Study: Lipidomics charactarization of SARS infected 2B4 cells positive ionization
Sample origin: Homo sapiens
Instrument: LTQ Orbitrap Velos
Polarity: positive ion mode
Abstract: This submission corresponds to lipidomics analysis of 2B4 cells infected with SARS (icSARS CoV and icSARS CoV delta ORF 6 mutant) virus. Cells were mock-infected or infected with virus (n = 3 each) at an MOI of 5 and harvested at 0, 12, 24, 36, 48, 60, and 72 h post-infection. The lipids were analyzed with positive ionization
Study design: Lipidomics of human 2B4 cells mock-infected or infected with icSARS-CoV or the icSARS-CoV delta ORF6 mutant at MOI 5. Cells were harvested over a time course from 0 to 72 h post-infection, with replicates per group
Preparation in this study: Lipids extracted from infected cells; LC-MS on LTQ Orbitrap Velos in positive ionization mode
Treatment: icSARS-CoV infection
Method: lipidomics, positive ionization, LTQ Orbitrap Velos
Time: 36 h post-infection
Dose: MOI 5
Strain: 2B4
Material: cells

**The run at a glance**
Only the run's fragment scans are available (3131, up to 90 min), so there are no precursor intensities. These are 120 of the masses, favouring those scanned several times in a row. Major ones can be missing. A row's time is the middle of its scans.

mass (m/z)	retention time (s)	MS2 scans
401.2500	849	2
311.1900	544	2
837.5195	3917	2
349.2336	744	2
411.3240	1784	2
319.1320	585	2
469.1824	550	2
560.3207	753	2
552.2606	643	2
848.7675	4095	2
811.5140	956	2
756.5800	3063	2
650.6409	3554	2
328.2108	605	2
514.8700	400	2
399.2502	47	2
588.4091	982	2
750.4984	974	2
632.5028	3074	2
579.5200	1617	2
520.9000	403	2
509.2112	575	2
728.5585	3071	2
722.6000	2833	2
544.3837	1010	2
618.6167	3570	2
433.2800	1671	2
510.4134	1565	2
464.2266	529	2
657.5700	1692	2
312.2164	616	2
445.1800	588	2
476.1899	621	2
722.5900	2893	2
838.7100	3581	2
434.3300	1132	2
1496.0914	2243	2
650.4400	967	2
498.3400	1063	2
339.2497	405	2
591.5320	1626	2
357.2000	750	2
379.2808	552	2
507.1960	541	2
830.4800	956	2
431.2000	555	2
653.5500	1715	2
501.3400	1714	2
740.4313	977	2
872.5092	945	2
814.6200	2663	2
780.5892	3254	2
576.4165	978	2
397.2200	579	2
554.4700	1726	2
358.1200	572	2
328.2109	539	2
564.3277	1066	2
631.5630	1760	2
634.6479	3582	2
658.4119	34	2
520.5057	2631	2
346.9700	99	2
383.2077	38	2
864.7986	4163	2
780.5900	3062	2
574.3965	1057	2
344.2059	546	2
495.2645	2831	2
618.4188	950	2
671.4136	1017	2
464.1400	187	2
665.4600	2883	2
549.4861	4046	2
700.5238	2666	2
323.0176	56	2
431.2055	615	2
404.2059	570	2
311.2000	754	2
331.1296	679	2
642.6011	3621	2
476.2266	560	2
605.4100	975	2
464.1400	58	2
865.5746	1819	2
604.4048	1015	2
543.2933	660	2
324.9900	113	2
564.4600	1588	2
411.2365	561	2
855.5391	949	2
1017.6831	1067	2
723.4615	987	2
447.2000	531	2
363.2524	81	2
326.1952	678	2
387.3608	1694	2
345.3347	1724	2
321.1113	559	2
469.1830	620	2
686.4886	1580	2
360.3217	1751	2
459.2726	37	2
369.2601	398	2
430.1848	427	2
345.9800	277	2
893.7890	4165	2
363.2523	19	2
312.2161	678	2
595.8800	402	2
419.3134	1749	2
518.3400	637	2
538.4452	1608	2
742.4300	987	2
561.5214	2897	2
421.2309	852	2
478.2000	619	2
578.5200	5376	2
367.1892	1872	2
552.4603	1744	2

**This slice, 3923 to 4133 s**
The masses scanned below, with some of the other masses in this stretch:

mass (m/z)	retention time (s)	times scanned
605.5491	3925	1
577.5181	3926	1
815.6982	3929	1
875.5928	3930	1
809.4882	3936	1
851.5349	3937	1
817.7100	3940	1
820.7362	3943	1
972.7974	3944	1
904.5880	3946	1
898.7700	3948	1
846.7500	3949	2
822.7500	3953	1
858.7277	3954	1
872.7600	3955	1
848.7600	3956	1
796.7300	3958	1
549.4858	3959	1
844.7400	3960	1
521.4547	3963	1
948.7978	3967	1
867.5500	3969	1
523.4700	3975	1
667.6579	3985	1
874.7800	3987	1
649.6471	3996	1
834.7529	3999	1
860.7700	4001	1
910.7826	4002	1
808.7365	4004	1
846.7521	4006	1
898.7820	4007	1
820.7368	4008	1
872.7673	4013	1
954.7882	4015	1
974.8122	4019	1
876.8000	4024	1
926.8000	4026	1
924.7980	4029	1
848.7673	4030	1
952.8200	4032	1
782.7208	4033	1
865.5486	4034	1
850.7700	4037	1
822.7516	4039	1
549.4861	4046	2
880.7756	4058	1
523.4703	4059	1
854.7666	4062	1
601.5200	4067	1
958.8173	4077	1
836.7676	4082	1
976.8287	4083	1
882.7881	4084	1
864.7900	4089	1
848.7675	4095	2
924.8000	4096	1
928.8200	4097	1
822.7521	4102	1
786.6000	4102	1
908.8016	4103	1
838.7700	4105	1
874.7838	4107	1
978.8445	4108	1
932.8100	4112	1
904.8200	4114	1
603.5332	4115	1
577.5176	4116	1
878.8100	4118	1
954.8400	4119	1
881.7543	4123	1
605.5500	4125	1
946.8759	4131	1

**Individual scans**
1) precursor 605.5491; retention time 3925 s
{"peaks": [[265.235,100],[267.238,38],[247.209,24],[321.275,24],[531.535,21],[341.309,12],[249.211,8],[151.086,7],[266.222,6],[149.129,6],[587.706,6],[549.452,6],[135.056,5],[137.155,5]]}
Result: Best ion formula, uncertain: C39H73O4+. This scan alone may not settle the call.

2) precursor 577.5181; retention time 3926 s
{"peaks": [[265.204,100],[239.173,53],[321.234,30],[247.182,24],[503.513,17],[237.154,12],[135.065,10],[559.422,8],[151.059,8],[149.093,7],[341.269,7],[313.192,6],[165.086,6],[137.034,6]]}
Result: Best ion formula, uncertain: C37H69O4+. This scan alone may not settle the call. Some main peaks are unassigned, so the spectrum may be mixed.

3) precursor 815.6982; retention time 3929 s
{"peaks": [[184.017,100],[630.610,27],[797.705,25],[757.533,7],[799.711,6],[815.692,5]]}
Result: Best ion formula, uncertain: C47H96N2O6P+. This scan alone may not settle the call.

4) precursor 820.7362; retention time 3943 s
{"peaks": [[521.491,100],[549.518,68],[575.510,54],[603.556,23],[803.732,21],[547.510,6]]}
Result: Best ion formula, uncertain: C51H98NO6+.
Fragment ions: 521.491: C34H65O3+ | 547.510: C36H67O3+ | 603.556: C36H75O6+ | 803.732: C51H97NO5+•

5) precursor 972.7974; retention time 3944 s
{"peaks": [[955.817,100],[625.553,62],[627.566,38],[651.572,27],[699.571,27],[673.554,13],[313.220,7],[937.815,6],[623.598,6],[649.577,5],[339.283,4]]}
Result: Best ion formula, uncertain: C63H106NO6+. This scan alone may not settle the call.

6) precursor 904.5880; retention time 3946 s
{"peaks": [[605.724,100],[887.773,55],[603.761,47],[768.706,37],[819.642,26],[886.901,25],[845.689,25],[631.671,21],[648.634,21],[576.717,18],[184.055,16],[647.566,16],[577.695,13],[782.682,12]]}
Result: Best ion formula, uncertain: C47H87NO13P+. Some main peaks are unassigned, so the spectrum may be mixed.

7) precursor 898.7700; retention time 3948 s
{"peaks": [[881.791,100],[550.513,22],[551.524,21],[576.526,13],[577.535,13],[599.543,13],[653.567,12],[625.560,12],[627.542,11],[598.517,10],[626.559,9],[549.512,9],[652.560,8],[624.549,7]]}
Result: Best ion formula, uncertain: C57H102NO6+. The selected precursor is its M+2 isotope peak.

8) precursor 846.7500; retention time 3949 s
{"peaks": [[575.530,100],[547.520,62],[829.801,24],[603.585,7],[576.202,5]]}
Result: Best ion formula, uncertain: C53H100NO6+. This scan alone may not settle the call.

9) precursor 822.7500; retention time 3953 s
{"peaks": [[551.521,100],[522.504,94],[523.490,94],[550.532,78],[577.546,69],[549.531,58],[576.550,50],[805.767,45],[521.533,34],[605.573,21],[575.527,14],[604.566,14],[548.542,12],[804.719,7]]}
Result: Best ion formula, uncertain: C51H100NO6+. This scan alone may not settle the call.

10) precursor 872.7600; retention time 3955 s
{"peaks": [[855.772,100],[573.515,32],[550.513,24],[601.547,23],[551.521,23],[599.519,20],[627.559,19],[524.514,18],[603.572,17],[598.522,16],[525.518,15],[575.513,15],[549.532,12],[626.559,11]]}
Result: Best ion formula, uncertain: C55H100NO6+. The selected precursor is its M+2 isotope peak.

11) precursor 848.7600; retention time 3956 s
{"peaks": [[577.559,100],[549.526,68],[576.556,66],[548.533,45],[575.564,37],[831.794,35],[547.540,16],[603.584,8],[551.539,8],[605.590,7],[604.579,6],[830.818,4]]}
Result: Best ion formula, uncertain: C53H100NO6+. The selected precursor is its M+2 isotope peak.

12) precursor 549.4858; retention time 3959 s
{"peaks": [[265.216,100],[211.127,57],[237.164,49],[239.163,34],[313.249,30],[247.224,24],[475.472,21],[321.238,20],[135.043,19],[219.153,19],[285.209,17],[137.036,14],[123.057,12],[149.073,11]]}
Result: The ion is C35H65O4+. This scan alone may not settle the call.

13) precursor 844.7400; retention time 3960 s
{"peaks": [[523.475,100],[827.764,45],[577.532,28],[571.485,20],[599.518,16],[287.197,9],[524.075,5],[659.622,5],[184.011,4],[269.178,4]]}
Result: Best ion formula, uncertain: C53H98NO6+. This scan alone may not settle the call.

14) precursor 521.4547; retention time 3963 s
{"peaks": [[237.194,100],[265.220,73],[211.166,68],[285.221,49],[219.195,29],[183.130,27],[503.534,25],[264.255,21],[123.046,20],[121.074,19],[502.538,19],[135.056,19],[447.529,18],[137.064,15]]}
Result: The ion is C33H61O4+. This scan alone may not settle the call. Some main peaks are unassigned, so the spectrum may be mixed.

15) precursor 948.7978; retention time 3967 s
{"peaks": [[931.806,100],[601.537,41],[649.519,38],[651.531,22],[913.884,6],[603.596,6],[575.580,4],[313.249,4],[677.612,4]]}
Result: The ion is C61H106NO6+.
Fragment ions: 601.537: C36H73O6+ | 649.519: C43H69O4+ | 651.531: C43H71O4+

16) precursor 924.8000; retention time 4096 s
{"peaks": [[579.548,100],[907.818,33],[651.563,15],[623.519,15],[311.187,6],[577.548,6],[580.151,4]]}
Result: Best ion formula, uncertain: C59H106NO6+.
Fragment ions: 579.548: C41H71O+

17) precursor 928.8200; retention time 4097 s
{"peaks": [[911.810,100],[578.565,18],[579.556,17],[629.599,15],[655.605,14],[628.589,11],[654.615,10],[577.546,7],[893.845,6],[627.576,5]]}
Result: Best ion formula, uncertain: C59H108NO6+. The selected precursor is its M+2 isotope peak.

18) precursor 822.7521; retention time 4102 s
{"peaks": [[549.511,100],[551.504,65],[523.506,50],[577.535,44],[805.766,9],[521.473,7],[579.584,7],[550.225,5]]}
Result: The ion is C51H100NO6+. This scan alone may not settle the call.
Fragment ions: 523.506: C34H67O3+ | 551.504: C35H67O4+

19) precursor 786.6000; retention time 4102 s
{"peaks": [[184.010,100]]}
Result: Best ion formula, uncertain: C44H85NO8P+. This scan alone may not settle the call.

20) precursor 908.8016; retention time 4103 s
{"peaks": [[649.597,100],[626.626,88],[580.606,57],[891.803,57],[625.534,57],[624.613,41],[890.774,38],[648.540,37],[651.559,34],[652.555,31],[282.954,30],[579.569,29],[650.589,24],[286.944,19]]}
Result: Best ion formula, uncertain: C59H106NO5+. This scan alone may not settle the call.

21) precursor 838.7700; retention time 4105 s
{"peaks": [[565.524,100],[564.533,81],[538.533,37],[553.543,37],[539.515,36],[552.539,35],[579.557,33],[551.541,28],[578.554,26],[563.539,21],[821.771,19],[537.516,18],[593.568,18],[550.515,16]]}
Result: Best ion formula, uncertain: C52H102NO6+. The selected precursor is its M+2 isotope peak.

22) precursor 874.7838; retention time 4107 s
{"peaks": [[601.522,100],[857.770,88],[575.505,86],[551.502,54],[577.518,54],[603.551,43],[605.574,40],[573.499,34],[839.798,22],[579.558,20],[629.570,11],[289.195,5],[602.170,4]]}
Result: The ion is C55H104NO6+.

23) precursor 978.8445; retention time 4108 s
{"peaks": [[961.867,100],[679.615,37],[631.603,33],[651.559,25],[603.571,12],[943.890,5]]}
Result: Best ion formula, uncertain: C63H112NO6+. This scan alone may not settle the call.

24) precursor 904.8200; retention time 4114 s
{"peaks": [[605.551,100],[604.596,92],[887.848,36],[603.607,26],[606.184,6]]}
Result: The ion is C57H108NO6+. The selected precursor is its M+2 isotope peak.

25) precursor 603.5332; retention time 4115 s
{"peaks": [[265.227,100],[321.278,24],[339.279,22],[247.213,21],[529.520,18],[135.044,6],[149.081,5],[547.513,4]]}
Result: Best ion formula, uncertain: C39H71O4+. This scan alone may not settle the call. Some main peaks are unassigned, so the spectrum may be mixed.

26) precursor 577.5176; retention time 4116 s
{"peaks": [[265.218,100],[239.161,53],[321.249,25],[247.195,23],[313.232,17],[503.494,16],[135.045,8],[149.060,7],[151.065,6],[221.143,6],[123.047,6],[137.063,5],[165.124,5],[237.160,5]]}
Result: Best ion formula, uncertain: C37H69O4+. This scan alone may not settle the call.

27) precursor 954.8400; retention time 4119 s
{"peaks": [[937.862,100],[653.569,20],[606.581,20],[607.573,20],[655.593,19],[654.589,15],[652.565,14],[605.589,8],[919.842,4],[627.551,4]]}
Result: Best ion formula, uncertain: C61H112NO6+. This scan alone may not settle the call.

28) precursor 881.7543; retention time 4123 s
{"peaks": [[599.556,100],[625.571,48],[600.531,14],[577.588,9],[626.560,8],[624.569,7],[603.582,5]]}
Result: The ion is C55H102NaO6+. This scan alone may not settle the call.

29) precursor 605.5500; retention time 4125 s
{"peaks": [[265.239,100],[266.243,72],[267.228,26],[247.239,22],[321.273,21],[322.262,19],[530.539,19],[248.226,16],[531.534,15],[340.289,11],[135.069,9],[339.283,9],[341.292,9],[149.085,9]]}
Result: Best ion formula, uncertain: C39H73O4+. This scan alone may not settle the call.

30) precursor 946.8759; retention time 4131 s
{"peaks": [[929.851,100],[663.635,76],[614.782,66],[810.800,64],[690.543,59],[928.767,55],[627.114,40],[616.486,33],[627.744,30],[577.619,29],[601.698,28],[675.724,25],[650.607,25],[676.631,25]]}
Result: The ion is C60H116NO6+.

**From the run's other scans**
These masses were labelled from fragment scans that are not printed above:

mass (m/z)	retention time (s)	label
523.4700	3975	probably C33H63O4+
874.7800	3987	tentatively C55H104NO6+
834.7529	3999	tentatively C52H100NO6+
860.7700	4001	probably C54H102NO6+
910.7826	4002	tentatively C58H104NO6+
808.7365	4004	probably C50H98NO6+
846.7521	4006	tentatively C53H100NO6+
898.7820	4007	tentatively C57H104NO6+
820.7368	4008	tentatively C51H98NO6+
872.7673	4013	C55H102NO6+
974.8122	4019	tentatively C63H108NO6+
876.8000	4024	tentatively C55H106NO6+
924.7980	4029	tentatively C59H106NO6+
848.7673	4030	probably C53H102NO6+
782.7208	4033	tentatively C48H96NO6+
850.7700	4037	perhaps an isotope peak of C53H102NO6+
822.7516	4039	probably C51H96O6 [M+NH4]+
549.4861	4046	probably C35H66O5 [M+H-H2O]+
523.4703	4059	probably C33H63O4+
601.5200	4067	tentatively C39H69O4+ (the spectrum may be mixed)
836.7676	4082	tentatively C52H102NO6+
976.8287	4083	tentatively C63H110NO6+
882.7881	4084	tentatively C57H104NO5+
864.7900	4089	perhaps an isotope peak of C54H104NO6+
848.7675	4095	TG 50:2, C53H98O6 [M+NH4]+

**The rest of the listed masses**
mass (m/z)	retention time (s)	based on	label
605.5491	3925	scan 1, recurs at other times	tentatively C39H73O4+ (perhaps background, or a peak's tail)
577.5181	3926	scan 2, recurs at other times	tentatively C37H69O4+ (the spectrum may be mixed) (perhaps background, or a peak's tail)
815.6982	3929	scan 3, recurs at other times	tentatively C47H96N2O6P+ (perhaps background, or a peak's tail)
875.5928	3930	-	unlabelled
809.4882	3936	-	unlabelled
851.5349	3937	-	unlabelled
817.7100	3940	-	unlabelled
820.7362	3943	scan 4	tentatively C51H98NO6+
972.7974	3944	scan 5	tentatively C63H106NO6+
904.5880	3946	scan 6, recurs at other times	tentatively C47H87NO13P+ (the spectrum may be mixed) (perhaps background, or a peak's tail)
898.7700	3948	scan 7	perhaps an isotope peak of C57H102NO6+
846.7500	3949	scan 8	tentatively C53H100NO6+
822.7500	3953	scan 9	tentatively C51H100NO6+
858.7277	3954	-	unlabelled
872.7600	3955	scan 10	perhaps an isotope peak of C55H100NO6+
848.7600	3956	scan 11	perhaps an isotope peak of C53H100NO6+
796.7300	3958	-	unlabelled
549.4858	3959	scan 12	probably C35H65O4+
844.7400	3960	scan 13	tentatively C53H98NO6+
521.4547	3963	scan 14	probably C33H61O4+ (the spectrum may be mixed)
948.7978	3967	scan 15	C61H106NO6+
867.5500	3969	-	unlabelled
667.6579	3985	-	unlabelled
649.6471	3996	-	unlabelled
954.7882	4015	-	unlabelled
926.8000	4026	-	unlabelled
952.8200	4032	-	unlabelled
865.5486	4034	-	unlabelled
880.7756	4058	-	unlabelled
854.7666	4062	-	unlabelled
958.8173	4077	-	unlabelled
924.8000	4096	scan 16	tentatively C59H106NO6+
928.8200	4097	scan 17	perhaps an isotope peak of C59H108NO6+
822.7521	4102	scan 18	probably C51H100NO6+
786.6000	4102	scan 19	tentatively C44H85NO8P+
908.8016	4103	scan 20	tentatively C59H106NO5+
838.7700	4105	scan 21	perhaps an isotope peak of C52H102NO6+
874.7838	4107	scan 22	probably C55H104NO6+
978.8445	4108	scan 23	tentatively C63H112NO6+
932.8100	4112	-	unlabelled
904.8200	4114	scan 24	perhaps an isotope peak of C57H108NO6+
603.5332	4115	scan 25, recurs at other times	tentatively C39H71O4+ (the spectrum may be mixed) (perhaps background, or a peak's tail)
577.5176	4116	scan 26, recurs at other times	tentatively C37H69O4+ (perhaps background, or a peak's tail)
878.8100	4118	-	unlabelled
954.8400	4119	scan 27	tentatively C61H112NO6+
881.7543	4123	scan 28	probably C55H102NaO6+
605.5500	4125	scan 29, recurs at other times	tentatively C39H73O4+ (perhaps background, or a peak's tail)
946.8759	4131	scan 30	probably C60H116NO6+